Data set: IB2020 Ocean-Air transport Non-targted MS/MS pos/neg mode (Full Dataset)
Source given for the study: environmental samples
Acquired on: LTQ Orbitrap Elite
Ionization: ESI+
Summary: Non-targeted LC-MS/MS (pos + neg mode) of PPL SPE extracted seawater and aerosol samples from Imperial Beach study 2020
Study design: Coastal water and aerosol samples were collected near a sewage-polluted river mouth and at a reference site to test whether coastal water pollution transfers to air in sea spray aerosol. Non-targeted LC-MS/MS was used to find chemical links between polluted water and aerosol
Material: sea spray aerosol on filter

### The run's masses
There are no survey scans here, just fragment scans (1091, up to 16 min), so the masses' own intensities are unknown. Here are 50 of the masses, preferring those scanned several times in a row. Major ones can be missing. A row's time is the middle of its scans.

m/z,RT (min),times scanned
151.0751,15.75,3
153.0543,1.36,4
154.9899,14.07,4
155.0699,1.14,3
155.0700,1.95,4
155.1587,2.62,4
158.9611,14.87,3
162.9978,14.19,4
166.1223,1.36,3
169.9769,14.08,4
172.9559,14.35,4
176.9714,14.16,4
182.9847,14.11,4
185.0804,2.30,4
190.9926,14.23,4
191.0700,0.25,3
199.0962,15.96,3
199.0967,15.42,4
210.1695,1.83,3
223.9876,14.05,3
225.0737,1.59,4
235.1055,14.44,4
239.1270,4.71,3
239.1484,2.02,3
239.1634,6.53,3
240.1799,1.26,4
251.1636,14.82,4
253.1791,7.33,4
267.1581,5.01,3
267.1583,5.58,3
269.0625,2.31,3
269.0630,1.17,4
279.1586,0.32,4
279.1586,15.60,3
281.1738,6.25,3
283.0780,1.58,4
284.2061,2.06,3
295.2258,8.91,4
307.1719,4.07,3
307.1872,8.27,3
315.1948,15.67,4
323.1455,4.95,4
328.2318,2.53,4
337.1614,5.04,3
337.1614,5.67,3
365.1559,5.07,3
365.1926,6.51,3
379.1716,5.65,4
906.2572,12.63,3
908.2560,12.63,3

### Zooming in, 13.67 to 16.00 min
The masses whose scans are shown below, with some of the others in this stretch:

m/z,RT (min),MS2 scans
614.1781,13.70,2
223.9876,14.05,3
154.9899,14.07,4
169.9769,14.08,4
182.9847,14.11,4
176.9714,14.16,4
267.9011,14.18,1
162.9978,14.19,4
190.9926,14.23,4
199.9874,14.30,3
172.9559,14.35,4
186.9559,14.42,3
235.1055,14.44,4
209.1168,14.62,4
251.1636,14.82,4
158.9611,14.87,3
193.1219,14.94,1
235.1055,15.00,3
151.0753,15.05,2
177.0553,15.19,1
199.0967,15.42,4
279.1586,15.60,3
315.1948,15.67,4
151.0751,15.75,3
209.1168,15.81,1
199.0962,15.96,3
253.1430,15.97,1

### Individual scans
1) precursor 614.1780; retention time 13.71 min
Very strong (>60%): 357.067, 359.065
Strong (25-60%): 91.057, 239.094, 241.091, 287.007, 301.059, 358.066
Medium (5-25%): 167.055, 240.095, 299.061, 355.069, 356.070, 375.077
Formula: undetermined. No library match.

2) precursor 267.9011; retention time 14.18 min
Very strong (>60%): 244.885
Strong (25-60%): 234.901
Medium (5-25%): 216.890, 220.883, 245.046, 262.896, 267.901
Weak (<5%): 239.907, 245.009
Likely inorganic or metal-containing ion. Estimated probability 0.80.

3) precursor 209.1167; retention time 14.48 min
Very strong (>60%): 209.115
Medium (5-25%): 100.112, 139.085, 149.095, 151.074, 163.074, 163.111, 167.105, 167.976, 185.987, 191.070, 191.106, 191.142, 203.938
Best ion formula, uncertain: C12H17O3+. Estimated probability 0.81.
Peak assignments:
149.095 = C10H13O+ (C2H4O2 lost)
151.074 = C9H11O2+ (C3H6O lost)
163.074 = C10H11O2+ (C2H6O lost)
163.111 = C11H15O+ (CH2O2 lost)
167.105 = C10H15O2+ (C2H2O lost)
191.106 = C12H15O2+ (H2O lost)
209.115 = C12H17O3+ (precursor)

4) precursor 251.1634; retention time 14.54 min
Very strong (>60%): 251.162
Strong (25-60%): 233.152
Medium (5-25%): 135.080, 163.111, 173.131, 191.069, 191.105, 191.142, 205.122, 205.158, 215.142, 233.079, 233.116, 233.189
Ion C15H23O3+, likely [M+H]+ of C15H22O3; structure open. Estimated probability 0.72.
Peak assignments:
135.080 = C9H11O+ (C6H12O2 lost)
163.111 = C11H15O+ (C4H8O2 lost)
173.131 = C13H17+ (C2H6O3 lost)
191.105 = C12H15O2+ (C3H8O lost)
191.142 = C13H19O+ (C2H4O2 lost)
205.122 = C13H17O2+ (C2H6O lost)
205.158 = C14H21O+ (CH2O2 lost)
215.142 = C15H19O+ (2 H2O lost)
233.152 = C15H21O2+ (H2O lost)
251.162 = C15H23O3+ (precursor)

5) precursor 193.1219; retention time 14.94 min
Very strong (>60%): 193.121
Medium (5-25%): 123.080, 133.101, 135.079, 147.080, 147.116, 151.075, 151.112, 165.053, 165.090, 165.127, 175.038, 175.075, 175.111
Ion formula C12H17O2+; adduct and structure open. Estimated probability 0.99.
Peak assignments:
123.080 = C8H11O+ (C4H6O lost)
133.101 = C10H13+ (C2H4O2 lost)
135.079 = C9H11O+ (C3H6O lost)
147.080 = C10H11O+ (C2H6O lost)
147.116 = C11H15+ (CH2O2 lost)
151.075 = C9H11O2+ (C3H6 lost)
151.112 = C10H15O+ (C2H2O lost)
165.090 = C10H13O2+ (C2H4 lost)
165.127 = C11H17O+ (CO lost)
175.111 = C12H15O+ (H2O lost)
193.121 = C12H17O2+ (precursor)

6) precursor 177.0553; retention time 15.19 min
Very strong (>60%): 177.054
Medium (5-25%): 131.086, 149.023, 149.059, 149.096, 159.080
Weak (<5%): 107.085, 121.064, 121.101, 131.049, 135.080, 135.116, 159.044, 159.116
Losses from the precursor: CO to 149.059, C2H4 to 149.023, CH2O2 to 131.049. By mass alone: 121.064 C8H9O+. Formula: undetermined. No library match.

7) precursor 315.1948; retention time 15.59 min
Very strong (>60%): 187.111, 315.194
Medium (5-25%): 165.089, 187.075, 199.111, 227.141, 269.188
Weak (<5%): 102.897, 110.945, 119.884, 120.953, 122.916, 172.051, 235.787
Tentatively CC(C)c1ccc2c(c1)C(=O)CC1C(C)(C(=O)O)CCCC21C (C20H26O3, [M+H]+). Estimated probability 0.57. Likely class: Prenol lipids.
Structure candidates for C20H26O3 [M+H]+, most likely first:
CC(C)c1ccc2c(c1)C(=O)CC1C(C)(C(=O)O)CCCC21C: 0.57
CC(C)c1ccc2c(c1)C(=O)CC1C(C)(OC=O)CCCC21C: 0.09
CC(C)c1cc2c(cc1O)C1(C)CCCC3(C)C(=O)OC(C2)C31: 0.05
CC(C)c1ccc2c(c1)C(=O)CC1(C)C(C(=O)O)CCCC21C: 0.04
something else: 0.25
Peak assignments:
187.075 = C12H11O2+ (C8H16O lost)
187.111 = C13H15O+ (C7H12O2 lost)
199.111 = C14H15O+ (C6H12O2 lost)
227.141 = C16H19O+ (C4H8O2 lost)
269.188 = C19H25O+ (CH2O2 lost)
315.194 = C20H27O3+ (precursor)

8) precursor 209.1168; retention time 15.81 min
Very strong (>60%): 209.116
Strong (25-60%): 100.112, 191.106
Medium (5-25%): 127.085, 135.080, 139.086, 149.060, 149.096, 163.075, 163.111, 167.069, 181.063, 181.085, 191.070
Best ion formula, uncertain: C12H17O3+. Estimated probability 0.81.
Peak assignments:
135.080 = C9H11O+ (C3H6O2 lost)
149.060 = C9H9O2+ (C3H8O lost)
149.096 = C10H13O+ (C2H4O2 lost)
163.075 = C10H11O2+ (C2H6O lost)
163.111 = C11H15O+ (CH2O2 lost)
167.069 = C9H11O3+ (C3H6 lost)
181.085 = C10H13O3+ (C2H4 lost)
191.106 = C12H15O2+ (H2O lost)
209.116 = C12H17O3+ (precursor)

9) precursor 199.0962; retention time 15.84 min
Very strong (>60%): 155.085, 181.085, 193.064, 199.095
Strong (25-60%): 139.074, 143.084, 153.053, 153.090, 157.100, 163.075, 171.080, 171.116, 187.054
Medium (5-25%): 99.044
Best ion formula, uncertain: C10H15O4+. Another ion of the same compound would help confirm this.

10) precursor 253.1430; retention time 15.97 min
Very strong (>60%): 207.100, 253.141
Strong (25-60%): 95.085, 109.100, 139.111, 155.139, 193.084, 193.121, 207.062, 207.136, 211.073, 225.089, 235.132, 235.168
Best ion formula, uncertain: C14H21O4+. Estimated probability 0.81.
Structure candidates for C14H20O4 [M+H]+, most likely first:
Marinopyrone C, COc1c(C)c(C=CC(C)CCO)oc(=O)c1C: 0.11
something else: 0.89
Peak assignments:
95.085 = C7H11+ (C7H10O4 lost)
109.100 = C8H13+ (C6H8O4 lost)
139.111 = C9H15O+ (C5H6O3 lost)
193.084 = C11H13O3+ (C3H8O lost)
193.121 = C12H17O2+ (C2H4O2 lost)
207.100 = C12H15O3+ (C2H6O lost)
235.132 = C14H19O3+ (H2O lost)
253.141 = C14H21O4+ (precursor)

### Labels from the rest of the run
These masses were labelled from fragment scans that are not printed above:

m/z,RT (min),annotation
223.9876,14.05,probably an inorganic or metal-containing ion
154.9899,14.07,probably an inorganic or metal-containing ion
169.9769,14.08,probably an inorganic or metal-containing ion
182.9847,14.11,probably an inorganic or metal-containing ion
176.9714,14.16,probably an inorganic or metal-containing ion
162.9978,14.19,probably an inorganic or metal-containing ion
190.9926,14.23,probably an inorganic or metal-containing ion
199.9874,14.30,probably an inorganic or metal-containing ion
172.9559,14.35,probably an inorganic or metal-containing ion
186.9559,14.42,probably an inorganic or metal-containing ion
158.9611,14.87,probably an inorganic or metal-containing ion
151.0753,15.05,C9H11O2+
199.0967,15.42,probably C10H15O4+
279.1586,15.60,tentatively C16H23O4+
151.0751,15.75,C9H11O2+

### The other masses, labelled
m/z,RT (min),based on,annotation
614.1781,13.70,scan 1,not assigned
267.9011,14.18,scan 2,probably an inorganic or metal-containing ion
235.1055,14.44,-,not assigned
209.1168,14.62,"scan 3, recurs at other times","tentatively C12H17O3+ (perhaps background, or a peak's tail)"
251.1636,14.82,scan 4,probably C15H22O3 [M+H]+
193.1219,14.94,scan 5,C12H17O2+
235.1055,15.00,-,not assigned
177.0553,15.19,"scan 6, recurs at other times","not assigned (perhaps background, or a peak's tail)"
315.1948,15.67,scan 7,"tentatively CC(C)c1ccc2c(c1)C(=O)CC1C(C)(C(=O)O)CCCC21C, C20H26O3 [M+H]+"
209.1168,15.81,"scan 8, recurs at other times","tentatively C12H17O3+ (perhaps background, or a peak's tail)"
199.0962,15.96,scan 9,tentatively C10H15O4+
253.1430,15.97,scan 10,tentatively C14H21O4+